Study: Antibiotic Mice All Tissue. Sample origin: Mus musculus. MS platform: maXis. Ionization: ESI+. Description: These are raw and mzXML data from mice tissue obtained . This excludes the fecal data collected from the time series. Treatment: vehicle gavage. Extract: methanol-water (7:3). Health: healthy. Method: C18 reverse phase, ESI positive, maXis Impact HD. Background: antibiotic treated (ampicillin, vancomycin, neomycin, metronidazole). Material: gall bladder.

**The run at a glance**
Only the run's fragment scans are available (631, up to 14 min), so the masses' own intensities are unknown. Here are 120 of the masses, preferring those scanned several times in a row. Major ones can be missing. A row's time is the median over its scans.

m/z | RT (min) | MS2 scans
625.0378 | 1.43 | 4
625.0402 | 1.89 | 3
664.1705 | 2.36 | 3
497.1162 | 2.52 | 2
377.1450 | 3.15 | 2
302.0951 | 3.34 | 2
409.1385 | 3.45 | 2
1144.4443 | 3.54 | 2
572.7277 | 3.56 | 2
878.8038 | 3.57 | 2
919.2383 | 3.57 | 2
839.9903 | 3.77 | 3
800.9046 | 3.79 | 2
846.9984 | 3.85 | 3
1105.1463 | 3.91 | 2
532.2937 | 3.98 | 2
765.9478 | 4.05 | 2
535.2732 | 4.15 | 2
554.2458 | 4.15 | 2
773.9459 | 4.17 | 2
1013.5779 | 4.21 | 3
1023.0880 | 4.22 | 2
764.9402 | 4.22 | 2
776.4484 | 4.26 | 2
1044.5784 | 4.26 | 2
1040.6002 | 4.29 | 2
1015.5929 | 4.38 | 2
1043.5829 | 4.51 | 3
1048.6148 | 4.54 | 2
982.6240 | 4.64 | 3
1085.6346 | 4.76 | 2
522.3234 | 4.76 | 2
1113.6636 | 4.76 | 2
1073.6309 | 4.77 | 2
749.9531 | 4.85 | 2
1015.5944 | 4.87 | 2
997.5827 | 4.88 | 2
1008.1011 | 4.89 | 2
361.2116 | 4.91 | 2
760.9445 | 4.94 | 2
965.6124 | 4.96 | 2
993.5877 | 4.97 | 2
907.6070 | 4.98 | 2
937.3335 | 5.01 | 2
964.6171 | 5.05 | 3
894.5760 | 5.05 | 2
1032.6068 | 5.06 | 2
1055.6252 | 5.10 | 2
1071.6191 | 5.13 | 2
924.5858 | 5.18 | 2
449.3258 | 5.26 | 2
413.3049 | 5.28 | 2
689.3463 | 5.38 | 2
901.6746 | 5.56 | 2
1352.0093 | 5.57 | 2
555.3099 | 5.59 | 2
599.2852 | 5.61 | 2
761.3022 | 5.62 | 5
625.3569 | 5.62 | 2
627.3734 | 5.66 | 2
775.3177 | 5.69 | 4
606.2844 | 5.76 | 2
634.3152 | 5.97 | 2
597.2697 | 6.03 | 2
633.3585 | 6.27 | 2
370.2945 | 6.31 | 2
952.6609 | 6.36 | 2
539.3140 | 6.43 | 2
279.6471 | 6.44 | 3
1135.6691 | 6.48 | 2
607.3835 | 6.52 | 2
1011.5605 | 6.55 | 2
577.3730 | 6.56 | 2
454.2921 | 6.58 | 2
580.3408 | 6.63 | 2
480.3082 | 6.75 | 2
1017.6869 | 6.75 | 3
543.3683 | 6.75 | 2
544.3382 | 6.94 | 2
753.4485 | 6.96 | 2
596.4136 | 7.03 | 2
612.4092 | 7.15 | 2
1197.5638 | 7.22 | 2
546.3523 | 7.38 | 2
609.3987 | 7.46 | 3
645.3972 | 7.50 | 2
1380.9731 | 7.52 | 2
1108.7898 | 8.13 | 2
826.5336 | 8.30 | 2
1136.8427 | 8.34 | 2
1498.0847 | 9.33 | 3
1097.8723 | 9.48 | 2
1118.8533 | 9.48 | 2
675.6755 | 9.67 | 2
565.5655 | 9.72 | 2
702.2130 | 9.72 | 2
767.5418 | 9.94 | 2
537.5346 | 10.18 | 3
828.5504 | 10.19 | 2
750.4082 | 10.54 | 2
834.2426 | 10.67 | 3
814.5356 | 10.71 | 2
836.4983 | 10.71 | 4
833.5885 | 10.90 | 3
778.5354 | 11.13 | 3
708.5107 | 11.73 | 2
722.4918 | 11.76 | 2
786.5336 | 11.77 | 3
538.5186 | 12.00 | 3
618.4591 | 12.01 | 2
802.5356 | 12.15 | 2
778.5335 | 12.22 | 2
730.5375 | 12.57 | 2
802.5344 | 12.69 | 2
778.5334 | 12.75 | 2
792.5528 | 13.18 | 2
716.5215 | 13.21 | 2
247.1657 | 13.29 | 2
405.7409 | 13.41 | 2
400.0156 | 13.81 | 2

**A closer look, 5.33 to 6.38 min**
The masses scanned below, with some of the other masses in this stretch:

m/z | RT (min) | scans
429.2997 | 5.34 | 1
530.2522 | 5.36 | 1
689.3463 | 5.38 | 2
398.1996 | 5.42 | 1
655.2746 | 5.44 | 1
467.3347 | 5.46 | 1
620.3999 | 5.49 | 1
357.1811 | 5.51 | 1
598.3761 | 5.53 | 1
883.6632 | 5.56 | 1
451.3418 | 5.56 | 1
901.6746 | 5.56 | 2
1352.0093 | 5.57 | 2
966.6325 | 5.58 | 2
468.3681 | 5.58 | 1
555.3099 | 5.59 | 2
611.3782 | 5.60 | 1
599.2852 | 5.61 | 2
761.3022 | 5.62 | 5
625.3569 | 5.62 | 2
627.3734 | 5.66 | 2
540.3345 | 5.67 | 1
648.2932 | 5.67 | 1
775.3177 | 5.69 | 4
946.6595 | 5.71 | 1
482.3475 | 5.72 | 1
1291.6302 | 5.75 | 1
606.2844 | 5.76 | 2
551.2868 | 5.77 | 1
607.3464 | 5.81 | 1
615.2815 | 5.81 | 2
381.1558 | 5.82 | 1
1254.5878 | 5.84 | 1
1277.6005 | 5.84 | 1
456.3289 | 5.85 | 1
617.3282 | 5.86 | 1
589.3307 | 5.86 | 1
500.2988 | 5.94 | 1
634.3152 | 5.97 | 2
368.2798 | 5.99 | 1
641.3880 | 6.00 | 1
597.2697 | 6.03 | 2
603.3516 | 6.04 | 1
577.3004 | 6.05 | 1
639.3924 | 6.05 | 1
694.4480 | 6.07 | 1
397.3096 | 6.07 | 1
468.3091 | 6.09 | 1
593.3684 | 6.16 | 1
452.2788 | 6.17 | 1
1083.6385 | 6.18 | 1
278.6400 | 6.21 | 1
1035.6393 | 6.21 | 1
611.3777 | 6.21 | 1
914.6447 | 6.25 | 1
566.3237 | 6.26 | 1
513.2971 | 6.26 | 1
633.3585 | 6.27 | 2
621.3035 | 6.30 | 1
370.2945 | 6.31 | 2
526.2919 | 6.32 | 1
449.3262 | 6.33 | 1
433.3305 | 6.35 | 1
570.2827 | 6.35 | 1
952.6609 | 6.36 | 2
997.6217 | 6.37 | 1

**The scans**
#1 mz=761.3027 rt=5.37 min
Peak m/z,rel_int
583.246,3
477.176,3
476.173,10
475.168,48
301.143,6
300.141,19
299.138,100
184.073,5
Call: [M+H]+ of C39H44N4O12; a weak lead is Bilirubin glucuronide, C=CC1=C(C)C(=Cc2[nH]c(Cc3[nH]c(C=C4NC(=O)C(C)=C4C=C)c(C)c3CCC(=O)O)c(CCC(=O)OC3OC(C(=O)O)C(O)C(O)C3O)c2C)NC1=O or something close to it. Confidence 0.52. Class: Tetrapyrroles and derivatives.
Assigned peaks: 299.138 C17H19N2O3+ | 475.168 C23H27N2O9+
Structure candidates for C39H44N4O12 [M+H]+, most likely first: 23% Bilirubin glucuronide, C=CC1=C(C)C(=Cc2[nH]c(Cc3[nH]c(C=C4NC(=O)C(C)=C4C=C)c(C)c3CCC(=O)O)c(CCC(=O)OC3OC(C(=O)O)C(O)C(O)C3O)c2C)NC1=O | 21% mono(glucosyluronic acid)bilirubin, C=CC1=C(C)C(=Cc2[nH]c(Cc3[nH]c(C=C4NC(=O)C(C)=C4C=C)c(C)c3CCC(=O)OC3OC(C(=O)O)C(O)C(O)C3O)c(CCC(=O)O)c2C)NC1=O | 3% C=CC1=C(C)C(=Cc2[nH]c(Cc3[nH]c(C=C4NC(=O)C(C)=C4C=C)c(C)c3CCC(=O)O)c(CCC(=O)OC3C(O)C(O)OC(C(=O)O)C3O)c2C)NC1=O | 3% C=CC1=C(C)C(=Cc2[nH]c(Cc3[nH]c(C=C4NC(=O)C(C)=C4C=C)c(C)c3CCC(=O)O)c(CCC(=O)OC3C(O)OC(C(=O)O)C(O)C3O)c2C)NC1=O | 50% none of these

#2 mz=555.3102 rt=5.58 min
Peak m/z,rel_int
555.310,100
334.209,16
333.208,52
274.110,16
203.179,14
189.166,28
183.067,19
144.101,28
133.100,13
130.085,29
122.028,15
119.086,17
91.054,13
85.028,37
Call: By mass alone: 144.101 C7H14NO2+, 133.100 C10H13+, 91.054 C7H7+, 85.028 C4H5O2+. Commonly read as 91.054 (benzyl or tropylium), though other structures fit. Formula: undetermined. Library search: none.

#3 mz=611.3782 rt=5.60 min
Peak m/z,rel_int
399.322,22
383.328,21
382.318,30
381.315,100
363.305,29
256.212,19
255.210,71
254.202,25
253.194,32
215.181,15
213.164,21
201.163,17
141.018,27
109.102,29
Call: The ion is C33H55O10+. Confidence 0.99. Class: Steroids and steroid derivatives.
Assigned peaks: 141.018 C6H5O4+ | 201.163 C15H21+ | 253.194 C19H25+ | 254.202 C19H26+• | 255.210 C19H27+ | 381.315 C27H41O+ | 383.328 C27H43O+

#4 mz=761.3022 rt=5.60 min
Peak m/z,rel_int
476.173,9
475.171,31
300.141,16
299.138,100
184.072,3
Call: [M+H]+ of C39H44N4O12; a weak lead is Bilirubin glucuronide, C=CC1=C(C)C(=Cc2[nH]c(Cc3[nH]c(C=C4NC(=O)C(C)=C4C=C)c(C)c3CCC(=O)O)c(CCC(=O)OC3OC(C(=O)O)C(O)C(O)C3O)c2C)NC1=O or something close to it. Confidence 0.53. Class: Tetrapyrroles and derivatives.
Assigned peaks: 299.138 C17H19N2O3+
Structure candidates for C39H44N4O12 [M+H]+, most likely first: 23% Bilirubin glucuronide, C=CC1=C(C)C(=Cc2[nH]c(Cc3[nH]c(C=C4NC(=O)C(C)=C4C=C)c(C)c3CCC(=O)O)c(CCC(=O)OC3OC(C(=O)O)C(O)C(O)C3O)c2C)NC1=O | 21% mono(glucosyluronic acid)bilirubin, C=CC1=C(C)C(=Cc2[nH]c(Cc3[nH]c(C=C4NC(=O)C(C)=C4C=C)c(C)c3CCC(=O)OC3OC(C(=O)O)C(O)C(O)C3O)c(CCC(=O)O)c2C)NC1=O | 3% C=CC1=C(C)C(=Cc2[nH]c(Cc3[nH]c(C=C4NC(=O)C(C)=C4C=C)c(C)c3CCC(=O)O)c(CCC(=O)OC3C(O)C(O)OC(C(=O)O)C3O)c2C)NC1=O | 3% C=CC1=C(C)C(=Cc2[nH]c(Cc3[nH]c(C=C4NC(=O)C(C)=C4C=C)c(C)c3CCC(=O)O)c(CCC(=O)OC3C(O)OC(C(=O)O)C(O)C3O)c2C)NC1=O | 50% none of these

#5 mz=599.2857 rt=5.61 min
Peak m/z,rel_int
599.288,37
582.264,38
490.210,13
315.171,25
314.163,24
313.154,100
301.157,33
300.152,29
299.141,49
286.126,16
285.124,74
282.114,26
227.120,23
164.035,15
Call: The ion is C34H39N4O6+. Confidence 0.91.
Assigned peaks: 282.114 C20H14N2+• | 285.124 C19H15N3+• | 299.141 C22H19O+ | 301.157 C22H21O+ | 313.154 C18H21N2O3+ | 314.163 C21H20N3+ | 315.171 C21H21N3+• | 490.210 C31H28N3O3+ | 599.288 precursor
Structure candidates for C34H38N4O6 [M+H]+, most likely first: 5% C=CC1=C(C)C(=Cc2[nH]c(Cc3[nH]c(C=C4NC(=O)C(C)=C4C=C)c(C)c3CCC(=O)O)c(CCC(=O)OC)c2C)NC1=O | 4% CN1CCC23c4c5ccc(O)c4OC2C(=NN=C2CCC4(O)C6Cc7ccc(O)c8c7C4(CCN6C)C2O8)CCC3(O)C1C5 | 4% C=CC1=C(C)C(=O)NC1=Cc1[nH]c(C(C)c2[nH]c(C=C3NC(=O)C(C)=C3C=C)c(C)c2CCC(=O)O)c(CCC(=O)O)c1C | 4% C=CC1=C(C)C(=O)NC1=Cc1[nH]c(Cc2[nH]c(C=C3NC(=O)C(C)=C3C=C)c(C)c2CCC(=O)OC)c(CCC(=O)O)c1C | 83% none of these

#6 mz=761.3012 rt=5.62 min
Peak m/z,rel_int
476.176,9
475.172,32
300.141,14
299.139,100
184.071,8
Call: [M+H]+ of C39H44N4O12; a weak lead is Bilirubin glucuronide, C=CC1=C(C)C(=Cc2[nH]c(Cc3[nH]c(C=C4NC(=O)C(C)=C4C=C)c(C)c3CCC(=O)O)c(CCC(=O)OC3OC(C(=O)O)C(O)C(O)C3O)c2C)NC1=O or something close to it. Confidence 0.53. Class: Tetrapyrroles and derivatives.
Assigned peaks: 184.071 C7H10N3O3+ | 299.139 C17H19N2O3+ | 475.172 C28H27O7+
Structure candidates for C39H44N4O12 [M+H]+, most likely first: 23% Bilirubin glucuronide, C=CC1=C(C)C(=Cc2[nH]c(Cc3[nH]c(C=C4NC(=O)C(C)=C4C=C)c(C)c3CCC(=O)O)c(CCC(=O)OC3OC(C(=O)O)C(O)C(O)C3O)c2C)NC1=O | 21% mono(glucosyluronic acid)bilirubin, C=CC1=C(C)C(=Cc2[nH]c(Cc3[nH]c(C=C4NC(=O)C(C)=C4C=C)c(C)c3CCC(=O)OC3OC(C(=O)O)C(O)C(O)C3O)c(CCC(=O)O)c2C)NC1=O | 3% C=CC1=C(C)C(=Cc2[nH]c(Cc3[nH]c(C=C4NC(=O)C(C)=C4C=C)c(C)c3CCC(=O)O)c(CCC(=O)OC3C(O)C(O)OC(C(=O)O)C3O)c2C)NC1=O | 3% C=CC1=C(C)C(=Cc2[nH]c(Cc3[nH]c(C=C4NC(=O)C(C)=C4C=C)c(C)c3CCC(=O)O)c(CCC(=O)OC3C(O)OC(C(=O)O)C(O)C3O)c2C)NC1=O | 50% none of these

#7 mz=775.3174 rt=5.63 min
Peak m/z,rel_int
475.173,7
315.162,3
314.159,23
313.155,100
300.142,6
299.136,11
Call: Likely formula C40H46N4O12 ([M+H]+, ion C40H47N4O12+). Confidence 0.95. Class: Tetrapyrroles and derivatives.
Assigned peaks: 299.136 C14H21NO6+• | 300.142 C14H22NO6+ | 313.155 C21H19N3+•

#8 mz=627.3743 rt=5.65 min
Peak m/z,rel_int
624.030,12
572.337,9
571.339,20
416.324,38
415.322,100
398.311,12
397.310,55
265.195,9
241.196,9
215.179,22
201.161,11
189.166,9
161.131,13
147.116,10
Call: The ion is C33H55O11+. This scan alone may not settle the call.

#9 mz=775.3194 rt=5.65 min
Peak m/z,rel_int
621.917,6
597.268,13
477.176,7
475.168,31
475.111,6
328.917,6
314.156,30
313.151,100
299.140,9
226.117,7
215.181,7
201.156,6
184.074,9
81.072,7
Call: Likely formula C40H46N4O12 ([M+H]+, ion C40H47N4O12+). Confidence 0.91. Class: Tetrapyrroles and derivatives.
Assigned peaks: 226.117 C10H16N3O3+ | 313.151 C15H23NO6+• | 475.111 C25H19N2O8+ | 475.168 C23H27N2O9+

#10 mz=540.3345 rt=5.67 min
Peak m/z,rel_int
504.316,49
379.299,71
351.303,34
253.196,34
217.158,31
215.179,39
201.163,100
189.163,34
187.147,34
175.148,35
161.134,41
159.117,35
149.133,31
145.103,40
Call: The ion is C29H50NO6S+. Confidence 0.97. Class: Steroids and steroid derivatives.
Assigned peaks: 145.103 C8H17S+ | 159.117 C12H15+ | 175.148 C13H19+ | 187.147 C14H19+ | 189.163 C14H21+ | 201.163 C15H21+ | 215.179 C16H23+ | 217.158 C15H21O+ | 351.303 C26H39+ | 379.299 C27H39O+

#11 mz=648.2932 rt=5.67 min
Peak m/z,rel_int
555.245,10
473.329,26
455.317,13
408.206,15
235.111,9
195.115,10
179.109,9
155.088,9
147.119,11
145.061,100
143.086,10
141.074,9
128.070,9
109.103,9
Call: By mass alone: 128.070 C6H10NO2+. Formula: undetermined. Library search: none.

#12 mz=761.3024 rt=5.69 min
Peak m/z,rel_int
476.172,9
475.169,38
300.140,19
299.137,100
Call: [M+H]+ of C39H44N4O12; a weak lead is Bilirubin glucuronide, C=CC1=C(C)C(=Cc2[nH]c(Cc3[nH]c(C=C4NC(=O)C(C)=C4C=C)c(C)c3CCC(=O)O)c(CCC(=O)OC3OC(C(=O)O)C(O)C(O)C3O)c2C)NC1=O or something close to it. Confidence 0.53. Class: Tetrapyrroles and derivatives.
Assigned peaks: 299.137 C17H19N2O3+ | 475.169 C23H27N2O9+
Structure candidates for C39H44N4O12 [M+H]+, most likely first: 23% Bilirubin glucuronide, C=CC1=C(C)C(=Cc2[nH]c(Cc3[nH]c(C=C4NC(=O)C(C)=C4C=C)c(C)c3CCC(=O)O)c(CCC(=O)OC3OC(C(=O)O)C(O)C(O)C3O)c2C)NC1=O | 21% mono(glucosyluronic acid)bilirubin, C=CC1=C(C)C(=Cc2[nH]c(Cc3[nH]c(C=C4NC(=O)C(C)=C4C=C)c(C)c3CCC(=O)OC3OC(C(=O)O)C(O)C(O)C3O)c(CCC(=O)O)c2C)NC1=O | 3% C=CC1=C(C)C(=Cc2[nH]c(Cc3[nH]c(C=C4NC(=O)C(C)=C4C=C)c(C)c3CCC(=O)O)c(CCC(=O)OC3C(O)C(O)OC(C(=O)O)C3O)c2C)NC1=O | 3% C=CC1=C(C)C(=Cc2[nH]c(Cc3[nH]c(C=C4NC(=O)C(C)=C4C=C)c(C)c3CCC(=O)O)c(CCC(=O)OC3C(O)OC(C(=O)O)C(O)C3O)c2C)NC1=O | 50% none of these

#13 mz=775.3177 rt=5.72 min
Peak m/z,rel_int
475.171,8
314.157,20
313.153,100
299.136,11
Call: Likely formula C40H46N4O12 ([M+H]+, ion C40H47N4O12+). Confidence 0.97. Class: Tetrapyrroles and derivatives.
Assigned peaks: 299.136 C17H19N2O3+ | 313.153 C18H21N2O3+

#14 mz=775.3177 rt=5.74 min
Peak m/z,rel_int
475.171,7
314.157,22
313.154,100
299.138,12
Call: Likely formula C40H46N4O12 ([M+H]+, ion C40H47N4O12+). Confidence 0.97.
Assigned peaks: 299.138 C17H19N2O3+ | 313.154 C18H21N2O3+

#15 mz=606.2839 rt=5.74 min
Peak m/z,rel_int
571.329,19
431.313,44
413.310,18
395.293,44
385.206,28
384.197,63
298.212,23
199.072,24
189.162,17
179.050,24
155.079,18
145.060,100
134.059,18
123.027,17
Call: By mass alone: 145.060 C5H9N2O3+. Formula: undetermined. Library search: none.

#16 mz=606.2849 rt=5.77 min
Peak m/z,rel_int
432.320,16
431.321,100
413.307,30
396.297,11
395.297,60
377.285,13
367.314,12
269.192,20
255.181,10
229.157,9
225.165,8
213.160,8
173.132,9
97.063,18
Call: By mass alone: 173.132 C13H17+. Formula: undetermined. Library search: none.

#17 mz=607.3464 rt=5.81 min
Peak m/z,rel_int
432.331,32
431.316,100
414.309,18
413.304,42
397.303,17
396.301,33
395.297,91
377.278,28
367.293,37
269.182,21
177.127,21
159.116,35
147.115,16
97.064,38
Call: The ion is C33H51O10+.

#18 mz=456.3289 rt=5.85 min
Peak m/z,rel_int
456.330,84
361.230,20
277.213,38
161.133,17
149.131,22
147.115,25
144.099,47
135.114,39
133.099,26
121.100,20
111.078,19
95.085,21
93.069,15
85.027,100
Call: By mass alone: 121.100 C9H13+, 95.085 C7H11+. Formula: undetermined. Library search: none.

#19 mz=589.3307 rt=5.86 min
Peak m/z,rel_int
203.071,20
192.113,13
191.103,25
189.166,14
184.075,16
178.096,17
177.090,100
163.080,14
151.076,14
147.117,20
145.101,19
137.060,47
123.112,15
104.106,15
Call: By mass alone: 104.106 C5H14NO+. Commonly read as 104.106 (choline), though other structures fit. Formula: undetermined. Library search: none.

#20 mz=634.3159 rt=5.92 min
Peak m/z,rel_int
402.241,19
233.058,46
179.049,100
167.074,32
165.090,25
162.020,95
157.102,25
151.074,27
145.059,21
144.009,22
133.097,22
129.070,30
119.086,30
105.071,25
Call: Formula: undetermined. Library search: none.

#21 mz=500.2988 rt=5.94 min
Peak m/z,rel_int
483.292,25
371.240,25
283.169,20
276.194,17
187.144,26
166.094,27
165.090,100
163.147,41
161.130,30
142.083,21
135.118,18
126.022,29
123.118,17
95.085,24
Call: By mass alone: 95.085 C7H11+. Formula: undetermined. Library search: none.

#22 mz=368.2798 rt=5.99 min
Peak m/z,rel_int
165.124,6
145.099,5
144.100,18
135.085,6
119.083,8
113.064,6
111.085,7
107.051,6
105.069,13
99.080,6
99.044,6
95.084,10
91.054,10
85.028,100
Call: The ion is C21H38NO4+. Confidence 0.93. Class: Fatty Acyls.
Assigned peaks: 85.028 C4H5O2+ | 91.054 C7H7+ | 99.044 C5H7O2+ | 99.080 C6H11O+ | 105.069 C8H9+

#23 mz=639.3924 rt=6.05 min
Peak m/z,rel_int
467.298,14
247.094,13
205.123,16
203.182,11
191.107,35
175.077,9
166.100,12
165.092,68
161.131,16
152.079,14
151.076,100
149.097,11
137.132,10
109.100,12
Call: By mass alone: 161.131 C12H17+, 137.132 C10H17+. Formula: undetermined. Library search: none.

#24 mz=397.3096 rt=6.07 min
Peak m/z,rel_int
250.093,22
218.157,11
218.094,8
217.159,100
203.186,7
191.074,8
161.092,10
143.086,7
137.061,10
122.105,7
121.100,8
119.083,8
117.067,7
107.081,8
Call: Ion formula probably C27H41O2+. Confidence 0.84.
Assigned peaks: 121.100 C9H13+ | 217.159 C15H21O+
Structure candidates for C27H40O2 [M+H]+, most likely first: 11% delta-Tocotrienol, CC(C)=CCCC(C)=CCCC(C)=CCCC1(C)CCc2cc(O)cc(C)c2O1 | 7% CC(C=CC=C(C)C=CC1=C(C)CC(O)CC1(C)C)=CC=CC=C(C)CCCO | 82% none of these

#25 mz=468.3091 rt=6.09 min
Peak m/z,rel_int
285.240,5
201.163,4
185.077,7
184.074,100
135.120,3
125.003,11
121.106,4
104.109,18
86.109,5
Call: The ion is C22H47NO7P+. Confidence 0.91. Class: Glycerophospholipids.
Assigned peaks: 201.163 C15H21+ | 285.240 C17H33O3+

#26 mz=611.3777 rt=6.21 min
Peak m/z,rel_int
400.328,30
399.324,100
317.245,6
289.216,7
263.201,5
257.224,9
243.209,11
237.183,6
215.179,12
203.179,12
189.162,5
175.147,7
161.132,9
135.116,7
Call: Level 3: related to the [M+H]+ ion of 23-carboxy-7-hydroxy-24-norcholan-3-yl b-D-glucopyranosiduronic acid, CC(CCC(=O)O)C1CCC2C3C(O)CC4CC(OC5OC(C(=O)O)C(O)C(O)C5O)CCC4(C)C3CCC12C, with +C3H6 (+42.0470 Da). 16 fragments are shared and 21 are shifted. Likely C33H54O10, observed as [M+H]+.
Assigned peaks: 135.116 C10H15+ | 161.132 C12H17+ | 175.147 C13H19+ | 189.162 C14H21+ | 203.179 C15H23+ | 215.179 C16H23+ | 237.183 C15H25O2+ | 243.209 C18H27+ | 289.216 C19H29O2+ | 399.324 C27H43O2+

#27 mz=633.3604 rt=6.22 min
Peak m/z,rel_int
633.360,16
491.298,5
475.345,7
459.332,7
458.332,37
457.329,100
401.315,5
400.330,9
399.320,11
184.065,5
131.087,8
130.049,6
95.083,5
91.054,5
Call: Appears at about the same time as scan 26, and the two masses fit one molecule, C33H54O10, as [M+H]+ there and [M+Na]+ here. So this ion is probably C33H54NaO10+.
Assigned peaks: 91.054 C7H7+ | 399.320 C25H44NaO2+ | 457.329 C29H45O4+ | 491.298 C28H43O7+ | 633.360 precursor

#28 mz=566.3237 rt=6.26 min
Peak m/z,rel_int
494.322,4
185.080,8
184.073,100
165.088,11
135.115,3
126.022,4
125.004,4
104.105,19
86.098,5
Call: Tentatively the lipid LPC 22:7 (C30H48NO7P, [M+H]+). This scan alone may not settle the call. Confidence 0.71.
Assigned peaks: 184.073 C5H15NO4P+ | 185.080 C9H13O4+

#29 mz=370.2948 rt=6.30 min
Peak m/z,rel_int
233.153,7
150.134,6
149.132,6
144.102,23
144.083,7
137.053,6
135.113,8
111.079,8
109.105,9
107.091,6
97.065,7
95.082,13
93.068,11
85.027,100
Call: The ion is C21H40NO4+. Confidence 1.00.
Assigned peaks: 85.027 C4H5O2+ | 97.065 C6H9O+ | 111.079 C7H11O+ | 144.102 C7H14NO2+ | 149.132 C11H17+

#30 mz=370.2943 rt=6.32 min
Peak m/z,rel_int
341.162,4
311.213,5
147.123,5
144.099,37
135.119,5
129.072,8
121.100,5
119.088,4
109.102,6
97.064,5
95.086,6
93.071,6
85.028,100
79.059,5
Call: The ion is C21H40NO4+. Confidence 0.99.
Assigned peaks: 85.028 C4H5O2+ | 97.064 C6H9O+ | 121.100 C9H13+

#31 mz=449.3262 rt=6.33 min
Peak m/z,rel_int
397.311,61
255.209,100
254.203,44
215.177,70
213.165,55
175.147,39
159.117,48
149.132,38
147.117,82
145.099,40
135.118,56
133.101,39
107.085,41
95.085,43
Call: The ion is C27H45O5+. Confidence 0.99. Class: Steroids and steroid derivatives.
Assigned peaks: 95.085 C7H11+ | 107.085 C8H11+ | 133.101 C10H13+ | 147.117 C11H15+ | 149.132 C11H17+ | 159.117 C12H15+ | 175.147 C13H19+ | 255.209 C19H27+

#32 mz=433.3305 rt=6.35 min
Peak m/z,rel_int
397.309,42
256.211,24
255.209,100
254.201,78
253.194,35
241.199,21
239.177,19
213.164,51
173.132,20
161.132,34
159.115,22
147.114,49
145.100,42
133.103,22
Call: Neutral losses: 2 H2O to 397.309. By mass alone: 173.132 C13H17+, 161.132 C12H17+, 159.115 C12H15+, 145.100 C11H13+. Formula: undetermined. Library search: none.

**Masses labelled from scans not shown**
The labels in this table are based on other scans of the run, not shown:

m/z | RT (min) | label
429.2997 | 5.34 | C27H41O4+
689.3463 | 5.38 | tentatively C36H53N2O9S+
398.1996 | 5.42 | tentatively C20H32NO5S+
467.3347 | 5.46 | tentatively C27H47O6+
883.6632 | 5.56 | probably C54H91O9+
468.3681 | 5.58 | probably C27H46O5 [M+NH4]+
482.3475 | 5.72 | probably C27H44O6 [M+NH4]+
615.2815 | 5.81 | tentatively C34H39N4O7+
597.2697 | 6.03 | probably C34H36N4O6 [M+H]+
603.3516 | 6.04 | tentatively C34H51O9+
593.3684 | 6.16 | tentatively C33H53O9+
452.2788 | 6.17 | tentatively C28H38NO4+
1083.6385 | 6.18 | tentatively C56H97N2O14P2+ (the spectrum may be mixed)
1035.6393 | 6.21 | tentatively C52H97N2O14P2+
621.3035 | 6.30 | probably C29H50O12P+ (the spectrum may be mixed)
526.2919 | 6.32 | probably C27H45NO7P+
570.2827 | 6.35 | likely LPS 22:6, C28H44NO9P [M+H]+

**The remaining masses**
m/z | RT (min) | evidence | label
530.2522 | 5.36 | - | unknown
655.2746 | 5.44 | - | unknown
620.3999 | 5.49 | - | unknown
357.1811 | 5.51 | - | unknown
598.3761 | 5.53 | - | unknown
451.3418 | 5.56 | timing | probably [M+H]+ of the molecule that gives 468.3681 (C27H46O5)
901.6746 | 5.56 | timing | probably [2M+H]+ of the molecule that gives 468.3681 (C27H46O5)
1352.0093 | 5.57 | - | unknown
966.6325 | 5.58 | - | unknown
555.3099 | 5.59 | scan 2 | unknown
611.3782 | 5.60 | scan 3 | C33H55O10+
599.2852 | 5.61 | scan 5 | C34H39N4O6+
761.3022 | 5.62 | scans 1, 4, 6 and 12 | tentatively Bilirubin glucuronide or an isomer, C39H44N4O12 [M+H]+
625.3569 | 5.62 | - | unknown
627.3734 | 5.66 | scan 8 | probably C33H55O11+
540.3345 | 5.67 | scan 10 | C29H50NO6S+
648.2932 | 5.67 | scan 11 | unknown
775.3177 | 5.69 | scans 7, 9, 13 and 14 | probably C40H46N4O12 [M+H]+
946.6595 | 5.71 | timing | probably [2M+NH4]+ of the molecule that gives 482.3475 (C27H44O6)
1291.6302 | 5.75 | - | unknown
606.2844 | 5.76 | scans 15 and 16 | unknown
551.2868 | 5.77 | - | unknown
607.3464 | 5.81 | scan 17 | probably C33H51O10+
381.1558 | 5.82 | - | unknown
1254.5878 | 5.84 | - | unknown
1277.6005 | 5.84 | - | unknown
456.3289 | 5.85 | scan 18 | unknown
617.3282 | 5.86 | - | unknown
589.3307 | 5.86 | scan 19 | unknown
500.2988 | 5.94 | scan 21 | unknown
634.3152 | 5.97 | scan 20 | unknown
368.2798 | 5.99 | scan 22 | C21H38NO4+
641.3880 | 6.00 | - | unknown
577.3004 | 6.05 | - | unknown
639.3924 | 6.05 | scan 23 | unknown
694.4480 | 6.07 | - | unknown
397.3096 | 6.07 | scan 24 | tentatively C27H41O2+
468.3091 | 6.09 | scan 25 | C22H47NO7P+
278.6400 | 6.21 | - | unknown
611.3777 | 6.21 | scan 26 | probably C33H54O10 [M+H]+
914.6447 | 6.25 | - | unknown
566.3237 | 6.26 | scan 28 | tentatively LPC 22:7, C30H48NO7P [M+H]+
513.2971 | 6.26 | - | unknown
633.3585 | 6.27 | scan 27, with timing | probably [M+Na]+ of the molecule that gives 611.3777 (C33H54O10)
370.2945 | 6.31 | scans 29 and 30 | C21H40NO4+
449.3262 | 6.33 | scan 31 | C27H45O5+
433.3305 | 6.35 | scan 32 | unknown
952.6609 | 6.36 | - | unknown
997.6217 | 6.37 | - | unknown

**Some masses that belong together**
- At 5.58 min, 3 masses probably come from one molecule, C27H46O5: 468.3681 [M+NH4]+, 451.3418 [M+H]+ and 901.6746 [2M+H]+.
- At 5.72 min, 2 masses probably come from one molecule, C27H44O6: 482.3475 [M+NH4]+ and 946.6595 [2M+NH4]+.
- At 6.21 min, 2 masses probably come from one molecule, C33H54O10: 611.3777 [M+H]+ and 633.3585 [M+Na]+.